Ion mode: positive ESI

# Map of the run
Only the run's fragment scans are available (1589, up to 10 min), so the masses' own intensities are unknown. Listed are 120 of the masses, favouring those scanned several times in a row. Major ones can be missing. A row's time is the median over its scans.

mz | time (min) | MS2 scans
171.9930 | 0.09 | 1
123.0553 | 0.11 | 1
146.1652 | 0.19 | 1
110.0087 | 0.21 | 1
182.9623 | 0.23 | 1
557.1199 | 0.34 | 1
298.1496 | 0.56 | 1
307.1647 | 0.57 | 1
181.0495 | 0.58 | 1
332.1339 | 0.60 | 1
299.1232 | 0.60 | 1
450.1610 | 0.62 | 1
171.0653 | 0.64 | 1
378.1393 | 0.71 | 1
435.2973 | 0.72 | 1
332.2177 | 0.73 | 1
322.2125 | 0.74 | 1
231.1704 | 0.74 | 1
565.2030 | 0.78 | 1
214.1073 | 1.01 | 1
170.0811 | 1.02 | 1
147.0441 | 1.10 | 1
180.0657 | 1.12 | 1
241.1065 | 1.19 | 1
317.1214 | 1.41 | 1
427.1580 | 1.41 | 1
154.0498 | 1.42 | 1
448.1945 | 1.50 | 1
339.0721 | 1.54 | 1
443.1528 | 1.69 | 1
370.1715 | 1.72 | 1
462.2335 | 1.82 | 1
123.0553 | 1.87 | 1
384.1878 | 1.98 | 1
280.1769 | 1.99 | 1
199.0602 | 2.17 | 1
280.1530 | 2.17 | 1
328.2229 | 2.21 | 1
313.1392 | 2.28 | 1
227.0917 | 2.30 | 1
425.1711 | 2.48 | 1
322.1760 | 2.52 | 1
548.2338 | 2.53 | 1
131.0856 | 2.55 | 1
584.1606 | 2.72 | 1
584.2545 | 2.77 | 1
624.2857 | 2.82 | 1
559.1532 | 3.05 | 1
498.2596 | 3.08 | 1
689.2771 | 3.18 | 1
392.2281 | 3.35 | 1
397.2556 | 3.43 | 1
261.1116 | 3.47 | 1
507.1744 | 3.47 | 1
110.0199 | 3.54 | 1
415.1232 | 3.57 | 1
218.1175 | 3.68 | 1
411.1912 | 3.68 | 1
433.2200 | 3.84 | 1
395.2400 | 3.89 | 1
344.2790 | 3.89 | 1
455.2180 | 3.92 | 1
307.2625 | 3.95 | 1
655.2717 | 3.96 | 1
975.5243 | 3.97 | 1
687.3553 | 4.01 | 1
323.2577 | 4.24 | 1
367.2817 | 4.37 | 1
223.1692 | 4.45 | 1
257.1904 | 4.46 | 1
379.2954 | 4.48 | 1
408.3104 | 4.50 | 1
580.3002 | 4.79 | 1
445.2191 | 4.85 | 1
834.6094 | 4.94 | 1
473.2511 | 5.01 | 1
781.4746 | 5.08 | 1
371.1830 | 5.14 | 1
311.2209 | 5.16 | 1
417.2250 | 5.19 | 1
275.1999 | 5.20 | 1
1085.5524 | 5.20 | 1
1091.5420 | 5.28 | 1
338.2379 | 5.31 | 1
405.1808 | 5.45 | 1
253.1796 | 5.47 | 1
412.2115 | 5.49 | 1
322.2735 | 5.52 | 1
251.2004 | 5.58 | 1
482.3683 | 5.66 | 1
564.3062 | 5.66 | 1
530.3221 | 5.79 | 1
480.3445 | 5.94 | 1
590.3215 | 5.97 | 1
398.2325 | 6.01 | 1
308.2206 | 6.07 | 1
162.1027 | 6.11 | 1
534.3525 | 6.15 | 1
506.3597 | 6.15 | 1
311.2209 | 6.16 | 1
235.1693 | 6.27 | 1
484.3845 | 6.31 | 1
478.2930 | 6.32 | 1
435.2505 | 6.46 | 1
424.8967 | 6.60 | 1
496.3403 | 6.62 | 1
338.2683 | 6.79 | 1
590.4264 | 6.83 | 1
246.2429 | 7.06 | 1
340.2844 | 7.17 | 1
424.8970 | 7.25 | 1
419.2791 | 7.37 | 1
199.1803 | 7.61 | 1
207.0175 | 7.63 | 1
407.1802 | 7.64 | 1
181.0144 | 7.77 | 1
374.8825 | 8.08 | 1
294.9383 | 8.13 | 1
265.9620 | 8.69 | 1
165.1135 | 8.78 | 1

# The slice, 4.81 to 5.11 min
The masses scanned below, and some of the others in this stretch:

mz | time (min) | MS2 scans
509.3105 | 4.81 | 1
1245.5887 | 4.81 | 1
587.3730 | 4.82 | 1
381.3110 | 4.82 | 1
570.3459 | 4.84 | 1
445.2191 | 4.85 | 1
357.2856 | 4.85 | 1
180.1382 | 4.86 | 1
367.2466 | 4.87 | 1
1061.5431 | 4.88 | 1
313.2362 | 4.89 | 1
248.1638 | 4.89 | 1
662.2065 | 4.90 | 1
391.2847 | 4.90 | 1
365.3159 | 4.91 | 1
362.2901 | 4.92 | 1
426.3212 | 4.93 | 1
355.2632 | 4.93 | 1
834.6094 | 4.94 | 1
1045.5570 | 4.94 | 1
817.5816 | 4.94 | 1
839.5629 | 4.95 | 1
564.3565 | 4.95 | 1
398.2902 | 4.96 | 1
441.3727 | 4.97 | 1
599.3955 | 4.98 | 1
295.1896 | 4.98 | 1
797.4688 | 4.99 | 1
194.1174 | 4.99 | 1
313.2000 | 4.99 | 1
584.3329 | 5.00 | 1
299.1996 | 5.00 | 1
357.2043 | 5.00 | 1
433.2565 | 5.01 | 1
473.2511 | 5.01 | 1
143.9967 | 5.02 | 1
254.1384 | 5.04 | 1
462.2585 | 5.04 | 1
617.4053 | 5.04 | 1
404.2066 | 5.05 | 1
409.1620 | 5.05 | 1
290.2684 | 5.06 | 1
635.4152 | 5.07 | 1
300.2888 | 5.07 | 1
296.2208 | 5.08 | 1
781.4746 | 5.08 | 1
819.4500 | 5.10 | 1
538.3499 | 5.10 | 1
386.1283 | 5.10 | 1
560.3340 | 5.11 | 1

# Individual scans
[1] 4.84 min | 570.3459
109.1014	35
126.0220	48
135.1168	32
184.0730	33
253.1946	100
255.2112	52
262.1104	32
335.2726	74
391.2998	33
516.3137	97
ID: The ion is best explained as C30H52NO7S+.
Peaks: 109.1014: C8H13+; 126.0220: C2H8NO3S+; 135.1168: C10H15+; 253.1946: C19H25+; 255.2112: C19H27+; 262.1104: C11H20NO4S+; 391.2998: C28H39O+; 516.3137: C30H46NO4S+ (loss of 3 H2O)

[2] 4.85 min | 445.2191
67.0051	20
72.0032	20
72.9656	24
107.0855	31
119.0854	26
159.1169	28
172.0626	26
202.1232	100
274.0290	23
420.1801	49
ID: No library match. No formula scored well. Small ions: 159.1169 C12H15+, 119.0854 C9H11+, 107.0855 C8H11+.

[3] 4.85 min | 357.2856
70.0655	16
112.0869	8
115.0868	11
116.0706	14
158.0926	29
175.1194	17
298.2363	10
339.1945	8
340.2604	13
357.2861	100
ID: C18H36N4O3, [M+H]+: Arg-C12:0 or an isomer (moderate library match). N=C(N)NCCCC(NC(=O)CCCCCCCCCCC)C(=O)O Branching and double-bond position are not determined by this spectrum. Compound class: Organic acids and derivatives > Carboxylic acids and derivatives.
Peaks: 70.0655: C4H8N+; 112.0869: C5H10N3+; 115.0868: C5H11N2O+; 116.0706: C5H10NO2+; 158.0926: C6H12N3O2+; 175.1194: C6H15N4O2+; 340.2604: C18H34N3O3+ (loss of NH3); 357.2861: precursor

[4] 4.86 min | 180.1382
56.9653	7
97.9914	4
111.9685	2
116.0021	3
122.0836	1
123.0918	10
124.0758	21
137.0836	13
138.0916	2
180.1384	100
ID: Ion formula C11H18NO+; adduct and structure open.
Peaks: 124.0758: C7H10NO+ (loss of C4H8); 137.0836: C8H11NO+•; 138.0916: C8H12NO+ (loss of C3H6); 180.1384: precursor

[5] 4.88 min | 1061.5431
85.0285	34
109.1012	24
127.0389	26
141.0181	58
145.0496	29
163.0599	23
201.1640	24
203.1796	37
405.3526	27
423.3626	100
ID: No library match. No formula scored well. Small ions: 109.1012 C8H13+, 85.0285 C4H5O2+.

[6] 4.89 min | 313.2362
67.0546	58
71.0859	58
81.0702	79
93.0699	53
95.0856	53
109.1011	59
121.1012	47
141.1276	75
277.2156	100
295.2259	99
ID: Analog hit: FA 18:3;O | [M+H]+ | delta +18.0106 | +H2O. That gives C18H33O4+. Reads as water added: a hydrated form, or a less dehydrated ion of the same compound. The formula is firmer than the structure.
Peaks: 67.0546: C5H7+; 71.0859: C5H11+; 81.0702: C6H9+; 93.0699: C7H9+; 95.0856: C7H11+; 109.1011: C8H13+; 121.1012: C9H13+; 141.1276: C9H17O+; 277.2156: C18H29O2+ (loss of 2 H2O); 295.2259: C18H31O3+ (loss of H2O)

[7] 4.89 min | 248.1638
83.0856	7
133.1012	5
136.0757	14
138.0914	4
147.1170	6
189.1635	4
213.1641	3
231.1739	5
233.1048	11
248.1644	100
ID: Best ion formula, uncertain: C15H22NO2+.
Peaks: 83.0856: C6H11+; 133.1012: C10H13+; 136.0757: C8H10NO+; 138.0914: C8H12NO+; 147.1170: C11H15+; 189.1635: C14H21+ (loss of CHNO2); 248.1644: precursor

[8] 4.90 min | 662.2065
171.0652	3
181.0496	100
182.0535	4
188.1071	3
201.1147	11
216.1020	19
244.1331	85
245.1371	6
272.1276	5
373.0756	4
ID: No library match. Tentative formulas, best first: C31H36NO15+, score 0.57. Under C31H36NO15+: fragment formulas: 272.1276 C16H18NO3+, 244.1331 C15H18NO2+, 216.1020 C13H14NO2+, 181.0496 C9H9O4+.

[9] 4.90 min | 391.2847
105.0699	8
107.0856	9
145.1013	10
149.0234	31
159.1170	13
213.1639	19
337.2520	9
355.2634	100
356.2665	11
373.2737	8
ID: Putatively cholic acid (C24H40O5, [M+H-H2O]+): C12CCC(C(C)CCC(=O)O)C1(C)C(O)CC1C2C(O)CC2CC(O)CCC21C. Belongs to Steroids and steroid derivatives.
Peaks: 105.0699: C8H9+; 107.0856: C8H11+; 145.1013: C11H13+; 149.0234: C8H5O3+; 159.1170: C12H15+; 213.1639: C16H21+; 337.2520: C24H33O+ (loss of 3 H2O); 355.2634: C24H35O2+ (loss of 2 H2O); 373.2737: C24H37O3+ (loss of H2O)

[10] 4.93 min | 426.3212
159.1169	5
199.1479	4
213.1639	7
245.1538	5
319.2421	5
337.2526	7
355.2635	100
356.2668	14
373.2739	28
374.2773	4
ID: Putatively cholic acid (C24H40O5, [M+NH4]+): CC(CCC(=O)O)C1CCC2C3C(O)CC4CC(O)CCC4(C)C3CC(O)C12C. (Lipids and lipid-like molecules > Steroids and steroid derivatives).
Peaks: 159.1169: C12H15+; 199.1479: C15H19+; 213.1639: C16H21+; 337.2526: C24H33O+; 355.2635: C24H35O2+; 373.2739: C24H37O3+ (loss of 2 H2O + NH3)

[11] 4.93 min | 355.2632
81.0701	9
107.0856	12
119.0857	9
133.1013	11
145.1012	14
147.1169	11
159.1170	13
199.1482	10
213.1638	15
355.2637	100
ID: Ion formula C24H35O2+; adduct and structure open. Class: Steroids and steroid derivatives. Possibly formed in the source.
Peaks: 81.0701: C6H9+; 107.0856: C8H11+; 119.0857: C9H11+; 133.1013: C10H13+; 145.1012: C11H13+; 147.1169: C11H15+; 159.1170: C12H15+; 199.1482: C15H19+; 213.1638: C16H21+; 355.2637: precursor

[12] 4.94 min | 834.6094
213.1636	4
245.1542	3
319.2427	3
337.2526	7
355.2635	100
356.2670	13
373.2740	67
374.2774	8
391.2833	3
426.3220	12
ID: Comes out with scan 9, and together they fit one molecule, C24H40O5, as [M+H-H2O]+ there and [2M+NH4]+ here. The ion is then C48H84NO10+.
Peaks: 337.2526: C24H33O+; 355.2635: C24H35O2+; 373.2740: C24H37O3+; 426.3220: C24H44NO5+

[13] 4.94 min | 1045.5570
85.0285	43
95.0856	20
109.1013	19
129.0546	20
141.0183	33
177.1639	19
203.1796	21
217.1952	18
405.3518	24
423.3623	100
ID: Ion formula C52H85O21+; adduct and structure open.
Peaks: 85.0285: C4H5O2+; 95.0856: C7H11+; 109.1013: C8H13+; 129.0546: C6H9O3+; 141.0183: C6H5O4+; 177.1639: C13H21+; 203.1796: C15H23+; 217.1952: C16H25+; 405.3518: C30H45+; 423.3623: C30H47O+

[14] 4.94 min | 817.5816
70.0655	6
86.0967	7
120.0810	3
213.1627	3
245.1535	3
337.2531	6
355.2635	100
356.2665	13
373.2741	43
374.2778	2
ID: Appears at about the same time as scan 9, and together they fit one molecule, C24H40O5, as [M+H-H2O]+ there and [2M+H]+ here. The ion is then C48H81O10+.
Peaks: 337.2531: C24H33O+; 355.2635: C24H35O2+; 373.2741: C24H37O3+

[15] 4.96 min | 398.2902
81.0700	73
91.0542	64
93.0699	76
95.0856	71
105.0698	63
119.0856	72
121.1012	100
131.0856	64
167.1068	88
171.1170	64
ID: Ion formula C22H40NO5+; adduct and structure open.
Peaks: 81.0700: C6H9+; 91.0542: C7H7+; 93.0699: C7H9+; 95.0856: C7H11+; 105.0698: C8H9+; 119.0856: C9H11+; 121.1012: C9H13+; 131.0856: C10H11+; 167.1068: C10H15O2+; 171.1170: C13H15+

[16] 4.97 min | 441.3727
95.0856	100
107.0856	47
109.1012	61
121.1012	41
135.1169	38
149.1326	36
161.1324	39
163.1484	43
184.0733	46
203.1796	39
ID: Neutral formula C30H48O2 ([M+H]+); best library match Soyaspongenol C, SMILES CC1(C)C=CC2(C)CCC3(C)C(=CCC4C5(C)CCC(O)C(C)(CO)C5CCC43C)C2C1. Class: Lipids and lipid-like molecules / Prenol lipids.
Peaks: 95.0856: C7H11+; 107.0856: C8H11+; 109.1012: C8H13+; 121.1012: C9H13+; 135.1169: C10H15+; 149.1326: C11H17+; 161.1324: C12H17+; 163.1484: C12H19+; 203.1796: C15H23+

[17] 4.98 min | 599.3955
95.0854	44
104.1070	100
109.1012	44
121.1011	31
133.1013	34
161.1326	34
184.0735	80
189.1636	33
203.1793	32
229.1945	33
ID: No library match. No formula scored well. Small ions: 161.1326 C12H17+, 133.1013 C10H13+, 121.1011 C9H13+, 109.1012 C8H13+, 104.1070 C5H14NO+, 95.0854 C7H11+. Commonly read as 104.1070 (choline), though other structures fit.

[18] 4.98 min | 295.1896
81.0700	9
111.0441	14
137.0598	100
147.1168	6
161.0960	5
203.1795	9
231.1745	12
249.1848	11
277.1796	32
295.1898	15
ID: Ion formula C17H27O4+; adduct and structure open.
Peaks: 81.0700: C6H9+; 111.0441: C6H7O2+; 137.0598: C8H9O2+; 147.1168: C11H15+; 161.0960: C11H13O+; 203.1795: C15H23+ (loss of C2H4O4); 231.1745: C16H23O+ (loss of CH2O2 + H2O); 249.1848: C16H25O2+ (loss of CH2O2); 277.1796: C17H25O3+ (loss of H2O); 295.1898: precursor

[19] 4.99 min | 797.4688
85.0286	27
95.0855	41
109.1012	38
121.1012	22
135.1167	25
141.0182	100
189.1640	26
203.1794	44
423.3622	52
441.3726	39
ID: [M+H]+ of C42H68O14; a weak lead is Soyasaponin III, CC1(C)CC(O)C2(C)CCC3(C)C(=CCC4C5(C)CCC(OC6OC(C(=O)O)C(O)C(O)C6OC6OC(CO)C(O)C(O)C6O)C(C)(CO)C5CCC43C)C2C1 or something close to it.
Peaks: 85.0286: C4H5O2+; 95.0855: C7H11+; 109.1012: C8H13+; 121.1012: C9H13+; 135.1167: C10H15+; 141.0182: C6H5O4+; 189.1640: C14H21+; 203.1794: C15H23+; 423.3622: C30H47O+; 441.3726: C30H49O2+
Chance of each structure for C42H68O14 [M+H]+: Soyasaponin III, CC1(C)CC(O)C2(C)CCC3(C)C(=CCC4C5(C)CCC(OC6OC(C(=O)O)C(O)C(O)C6OC6OC(CO)C(O)C(O)C6O)C(C)(CO)C5CCC43C)C2C1 0.29; something else 0.71

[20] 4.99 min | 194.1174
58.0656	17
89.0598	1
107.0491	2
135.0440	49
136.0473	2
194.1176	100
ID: Tentatively (4-carboxyphenyl)methyl-trimethylazanium, C[N+](C)(C)Cc1ccc(C(=O)O)cc1 (C11H16NO2, [M]+).
Peaks: 58.0656: C3H8N+; 107.0491: C7H7O+ (loss of C4H9NO); 135.0440: C8H7O2+ (loss of C3H9N); 194.1176: precursor
Chance of each structure for C11H16NO2 [M]+: (4-carboxyphenyl)methyl-trimethylazanium, C[N+](C)(C)Cc1ccc(C(=O)O)cc1 0.58; (3-carboxyphenyl)methyl-trimethylazanium, C[N+](C)(C)Cc1cccc(C(=O)O)c1 0.06; something else 0.36

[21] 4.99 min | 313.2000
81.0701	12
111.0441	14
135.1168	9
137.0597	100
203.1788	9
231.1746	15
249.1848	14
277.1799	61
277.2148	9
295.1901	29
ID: Likely formula C17H28O5 ([M+H]+, ion C17H29O5+).
Peaks: 81.0701: C6H9+; 111.0441: C6H7O2+; 135.1168: C10H15+; 137.0597: C8H9O2+; 203.1788: C15H23+; 231.1746: C16H23O+; 249.1848: C16H25O2+ (loss of CH2O2 + H2O); 277.1799: C17H25O3+ (loss of 2 H2O); 295.1901: C17H27O4+ (loss of H2O)
Chance of each structure for C17H28O5 [M+H]+: 11-(2-hydroxy-3,4-dimethyl-5-oxofuran-2-yl)undecanoic acid, CC1=C(C)C(O)(CCCCCCCCCCC(=O)O)OC1=O 0.46; something else 0.54

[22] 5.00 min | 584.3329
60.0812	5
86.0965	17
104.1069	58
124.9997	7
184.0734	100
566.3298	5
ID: Tentatively the lipid LPC 22:6;O (C30H50NO8P, [M+H]+).
Peaks: 60.0812: C3H10N+; 86.0965: C5H12N+; 104.1069: C5H14NO+; 124.9997: C2H6O4P+; 184.0734: C5H15NO4P+

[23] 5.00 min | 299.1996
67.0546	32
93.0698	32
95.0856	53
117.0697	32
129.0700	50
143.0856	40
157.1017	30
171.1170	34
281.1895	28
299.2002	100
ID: Ion formula C20H27O2+; adduct and structure open.
Peaks: 67.0546: C5H7+; 93.0698: C7H9+; 95.0856: C7H11+; 117.0697: C9H9+; 129.0700: C10H9+; 143.0856: C11H11+; 157.1017: C12H13+; 171.1170: C13H15+; 281.1895: C20H25O+ (loss of H2O); 299.2002: precursor

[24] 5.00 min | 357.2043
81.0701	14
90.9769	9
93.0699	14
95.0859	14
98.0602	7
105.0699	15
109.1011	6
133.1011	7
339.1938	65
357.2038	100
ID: Best ion formula, uncertain: C20H30NaO4+.
Peaks: 81.0701: C6H9+; 93.0699: C7H9+; 95.0859: C7H11+; 105.0699: C8H9+; 109.1011: C8H13+; 133.1011: C10H13+; 339.1938: C20H28NaO3+ (loss of H2O); 357.2038: precursor

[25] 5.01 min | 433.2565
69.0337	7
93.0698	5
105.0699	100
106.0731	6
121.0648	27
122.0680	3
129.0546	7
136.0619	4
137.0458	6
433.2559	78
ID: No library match. No formula scored well. Small ions: 105.0699 C8H9+, 69.0337 C4H5O+.

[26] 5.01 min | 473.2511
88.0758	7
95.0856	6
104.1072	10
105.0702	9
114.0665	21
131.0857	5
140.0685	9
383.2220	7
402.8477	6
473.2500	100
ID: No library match. No formula scored well. Small ions: 131.0857 C10H11+, 105.0702 C8H9+, 104.1072 C5H14NO+, 95.0856 C7H11+, 88.0758 C4H10NO+. Commonly read as 104.1072 (choline), though other structures fit.

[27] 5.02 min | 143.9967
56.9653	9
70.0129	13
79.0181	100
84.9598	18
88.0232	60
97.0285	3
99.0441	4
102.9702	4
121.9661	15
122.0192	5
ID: Reads as inorganic or metal-containing ion. This scan alone may not settle the call.

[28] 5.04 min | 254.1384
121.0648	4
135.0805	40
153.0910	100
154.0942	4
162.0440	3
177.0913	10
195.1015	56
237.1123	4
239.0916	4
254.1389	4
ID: Ion formula C13H20NO4+; adduct and structure open. Class: Phenol esters.
Peaks: 121.0648: C8H9O+; 135.0805: C9H11O+; 153.0910: C9H13O2+; 177.0913: C11H13O2+ (loss of C2H7NO2); 195.1015: C11H15O3+ (loss of C2H5NO); 237.1123: C13H17O4+ (loss of NH3); 254.1389: precursor

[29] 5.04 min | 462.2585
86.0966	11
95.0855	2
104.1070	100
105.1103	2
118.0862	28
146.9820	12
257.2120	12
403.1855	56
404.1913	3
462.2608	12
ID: Probably LPC 12:0, C20H42NO7P, as [M+Na]+.
Peaks: 86.0966: C5H12N+; 104.1070: C5H14NO+; 118.0862: C5H12NO2+; 146.9820: C2H5NaO4P+; 257.2120: C15H29O3+; 403.1855: C17H33NaO7P+ (loss of C3H9N); 462.2608: precursor

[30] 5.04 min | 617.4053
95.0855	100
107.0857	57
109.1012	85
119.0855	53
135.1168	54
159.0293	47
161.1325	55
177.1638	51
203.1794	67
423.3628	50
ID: Ion formula C36H57O8+; adduct and structure open.
Peaks: 95.0855: C7H11+; 107.0857: C8H11+; 109.1012: C8H13+; 119.0855: C9H11+; 135.1168: C10H15+; 159.0293: C6H7O5+; 161.1325: C12H17+; 177.1638: C13H21+; 203.1794: C15H23+; 423.3628: C30H47O+
Chance of each structure for C36H58O9 [M+H-H2O]+: soyasapogenol B 3-O-beta-glucuronide, CC1(C)CC(O)C2(C)CCC3(C)C(=CCC4C5(C)CCC(OC6OC(C(=O)O)C(O)C(O)C6O)C(C)(CO)C5CCC43C)C2C1 0.22; something else 0.78

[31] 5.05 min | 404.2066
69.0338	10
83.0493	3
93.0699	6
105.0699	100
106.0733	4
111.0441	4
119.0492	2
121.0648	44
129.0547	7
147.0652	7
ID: Likely formula C22H26O6 ([M+NH4]+, ion C22H30NO6+).
Peaks: 69.0338: C4H5O+; 93.0699: C7H9+; 105.0699: C8H9+; 121.0648: C8H9O+; 129.0547: C6H9O3+; 147.0652: C6H11O4+
Chance of each structure for C22H26O6 [M+NH4]+: Cc1ccc(C2OC3COC(c4ccc(C)cc4)OC3C(C(O)CO)O2)cc1 0.47; Cc1ccc(C2OCC(C(O)C(O)C3COC(c4ccc(C)cc4)O3)O2)cc1 0.09; Cc1ccccc1C1OC2COC(c3ccccc3C)OC2C(C(O)CO)O1 0.04; Cc1ccc(C2OCC(C3OC(c4ccc(C)cc4)OC3C(O)CO)O2)cc1 0.03; something else 0.37

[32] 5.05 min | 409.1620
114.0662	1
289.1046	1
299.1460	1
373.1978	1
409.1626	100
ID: Appears at about the same time as scan 31, and the two masses fit one molecule, C22H26O6, as [M+NH4]+ there and [M+Na]+ here. So this ion is probably C22H26NaO6+.

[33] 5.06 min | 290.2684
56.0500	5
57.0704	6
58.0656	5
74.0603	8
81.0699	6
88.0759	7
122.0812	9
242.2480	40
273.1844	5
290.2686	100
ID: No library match. Tentative formulas, best first: C16H36NO3+, score 0.70. Under C16H36NO3+: assigned ions: 242.2480 C15H32NO+, 122.0812 C4H12NO3+, 88.0759 C4H10NO+, 81.0699 C6H9+, 74.0603 C3H8NO+, 58.0656 C3H8N+, 57.0704 C4H9+, 56.0500 C3H6N+.

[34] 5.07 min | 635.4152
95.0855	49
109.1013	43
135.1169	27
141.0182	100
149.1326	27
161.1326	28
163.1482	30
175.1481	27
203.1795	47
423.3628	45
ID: Likely formula C36H58O9 ([M+H]+, ion C36H59O9+).
Peaks: 95.0855: C7H11+; 109.1013: C8H13+; 135.1169: C10H15+; 141.0182: C6H5O4+; 149.1326: C11H17+; 161.1326: C12H17+; 163.1482: C12H19+; 175.1481: C13H19+; 203.1795: C15H23+; 423.3628: C30H47O+
Chance of each structure for C36H58O9 [M+H]+: soyasapogenol B 3-O-beta-glucuronide, CC1(C)CC(O)C2(C)CCC3(C)C(=CCC4C5(C)CCC(OC6OC(C(=O)O)C(O)C(O)C6O)C(C)(CO)C5CCC43C)C2C1 0.17; something else 0.83

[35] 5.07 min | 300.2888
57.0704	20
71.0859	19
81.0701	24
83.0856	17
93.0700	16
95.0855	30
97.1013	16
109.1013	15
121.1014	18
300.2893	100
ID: Likely formula C18H34O2 ([M+NH4]+, ion C18H38NO2+).
Peaks: 57.0704: C4H9+; 71.0859: C5H11+; 81.0701: C6H9+; 83.0856: C6H11+; 93.0700: C7H9+; 95.0855: C7H11+; 97.1013: C7H13+; 109.1013: C8H13+; 121.1014: C9H13+; 300.2893: precursor
Chance of each structure for C18H34O2 [M+NH4]+: 5-[(1S,2R)-2-decylcyclopropyl]pentanoic acid, CCCCCCCCCCC1CC1CCCCC(=O)O 0.06; something else 0.94

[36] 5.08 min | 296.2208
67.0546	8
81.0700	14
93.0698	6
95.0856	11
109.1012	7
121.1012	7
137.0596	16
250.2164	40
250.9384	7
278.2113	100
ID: Likely formula C17H29NO3 ([M+H]+, ion C17H30NO3+).
Peaks: 67.0546: C5H7+; 81.0700: C6H9+; 93.0698: C7H9+; 95.0856: C7H11+; 109.1012: C8H13+; 121.1012: C9H13+; 137.0596: C8H9O2+; 250.2164: C16H28NO+ (loss of CH2O2); 278.2113: C17H28NO2+ (loss of H2O)

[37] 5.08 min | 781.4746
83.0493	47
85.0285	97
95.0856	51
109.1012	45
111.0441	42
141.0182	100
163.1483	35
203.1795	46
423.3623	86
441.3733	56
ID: Likely formula C42H68O13 ([M+H]+, ion C42H69O13+).
Peaks: 83.0493: C5H7O+; 85.0285: C4H5O2+; 95.0856: C7H11+; 109.1012: C8H13+; 111.0441: C6H7O2+; 141.0182: C6H5O4+; 163.1483: C12H19+; 203.1795: C15H23+; 423.3623: C30H47O+; 441.3733: C30H49O2+

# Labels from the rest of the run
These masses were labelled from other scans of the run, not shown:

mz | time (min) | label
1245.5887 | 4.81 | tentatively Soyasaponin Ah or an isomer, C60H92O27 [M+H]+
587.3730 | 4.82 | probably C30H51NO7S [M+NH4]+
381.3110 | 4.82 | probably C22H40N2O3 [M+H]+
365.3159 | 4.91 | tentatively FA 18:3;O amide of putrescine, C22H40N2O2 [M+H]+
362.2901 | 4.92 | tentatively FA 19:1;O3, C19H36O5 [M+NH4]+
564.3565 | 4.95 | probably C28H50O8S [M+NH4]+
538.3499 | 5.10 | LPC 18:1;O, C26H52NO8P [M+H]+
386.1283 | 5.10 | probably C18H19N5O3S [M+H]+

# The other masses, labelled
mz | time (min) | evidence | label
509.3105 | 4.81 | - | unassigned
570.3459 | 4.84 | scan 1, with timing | probably [M+H]+ of the molecule that gives 587.3730 (C30H51NO7S)
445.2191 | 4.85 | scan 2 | unassigned
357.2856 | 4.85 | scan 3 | tentatively Arg-C12:0 or an isomer, C18H36N4O3 [M+H]+
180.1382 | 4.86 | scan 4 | C11H18NO+
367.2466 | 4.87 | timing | probably [M+Na]+ of the molecule that gives 362.2901 (tentatively FA 19:1;O3)
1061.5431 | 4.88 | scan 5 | unassigned
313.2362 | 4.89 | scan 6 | C18H33O4+
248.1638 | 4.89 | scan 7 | tentatively C15H22NO2+
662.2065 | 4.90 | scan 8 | unassigned
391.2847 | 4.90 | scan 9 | putatively cholic acid, C24H40O5 [M+H-H2O]+
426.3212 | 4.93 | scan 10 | putatively cholic acid, C24H40O5 [M+NH4]+
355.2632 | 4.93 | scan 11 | C24H35O2+
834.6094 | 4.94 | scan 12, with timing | probably [2M+NH4]+ of the molecule that gives 426.3212 (putatively cholic acid)
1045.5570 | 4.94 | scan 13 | C52H85O21+
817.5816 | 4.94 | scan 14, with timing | probably [2M+H]+ of the molecule that gives 426.3212 (putatively cholic acid)
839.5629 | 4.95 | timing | probably [2M+Na]+ of the molecule that gives 426.3212 (putatively cholic acid)
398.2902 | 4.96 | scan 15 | C22H40NO5+
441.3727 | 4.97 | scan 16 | putatively Soyaspongenol C, C30H48O2 [M+H]+
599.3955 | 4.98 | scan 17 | unassigned
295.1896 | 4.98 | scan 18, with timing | probably [M+H-H2O]+ of the molecule that gives 313.2000 (C17H28O5)
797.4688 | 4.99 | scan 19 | tentatively Soyasaponin III or an isomer, C42H68O14 [M+H]+
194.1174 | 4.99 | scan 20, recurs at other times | tentatively (4-carboxyphenyl)methyl-trimethylazanium, C11H16NO2 [M]+, usually a lab contaminant (perhaps background, or a peak's tail)
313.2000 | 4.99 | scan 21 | probably C17H28O5 [M+H]+
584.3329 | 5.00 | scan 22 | tentatively LPC 22:6;O, C30H50NO8P [M+H]+
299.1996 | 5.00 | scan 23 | C20H27O2+
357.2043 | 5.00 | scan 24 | tentatively C20H30NaO4+
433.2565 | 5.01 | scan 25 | unassigned
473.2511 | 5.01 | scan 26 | unassigned
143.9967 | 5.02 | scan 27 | probably an inorganic or metal-containing ion
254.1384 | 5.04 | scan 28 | C13H20NO4+
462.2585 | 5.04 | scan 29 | likely LPC 12:0, C20H42NO7P [M+Na]+, often an added standard
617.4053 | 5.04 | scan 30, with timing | probably [M+H-H2O]+ of the molecule that gives 635.4152 (C36H58O9)
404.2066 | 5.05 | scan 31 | probably C22H26O6 [M+NH4]+
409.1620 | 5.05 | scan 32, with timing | probably [M+Na]+ of the molecule that gives 404.2066 (C22H26O6)
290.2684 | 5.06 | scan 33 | unassigned
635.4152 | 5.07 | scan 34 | probably C36H58O9 [M+H]+
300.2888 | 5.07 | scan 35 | probably C18H34O2 [M+NH4]+
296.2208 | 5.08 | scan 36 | probably C17H29NO3 [M+H]+
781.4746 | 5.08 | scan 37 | probably C42H68O13 [M+H]+
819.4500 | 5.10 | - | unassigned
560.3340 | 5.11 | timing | probably [M+Na]+ of the molecule that gives 538.3499 (LPC 18:1;O)

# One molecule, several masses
- At 4.82 min, 2 masses probably come from one molecule, C30H51NO7S: 587.3730 [M+NH4]+ and 570.3459 [M+H]+.
- At 4.92 min, 2 masses probably come from one molecule, tentatively FA 19:1;O3 (C19H36O5): 362.2901 [M+NH4]+ and 367.2466 [M+Na]+.
- At 4.93 min, 4 masses probably come from one molecule, putatively cholic acid (C24H40O5): 426.3212 [M+NH4]+, 817.5816 [2M+H]+, 839.5629 [2M+Na]+ and 834.6094 [2M+NH4]+.
- At 4.99 min, 2 masses probably come from one molecule, C17H28O5: 313.2000 [M+H]+ and 295.1896 [M+H-H2O]+.
- At 5.05 min, 2 masses probably come from one molecule, C22H26O6: 404.2066 [M+NH4]+ and 409.1620 [M+Na]+.
- At 5.07 min, 2 masses probably come from one molecule, C36H58O9: 635.4152 [M+H]+ and 617.4053 [M+H-H2O]+.
- At 5.10 min, 2 masses probably come from one molecule, LPC 18:1;O (C26H52NO8P): 538.3499 [M+H]+ and 560.3340 [M+Na]+.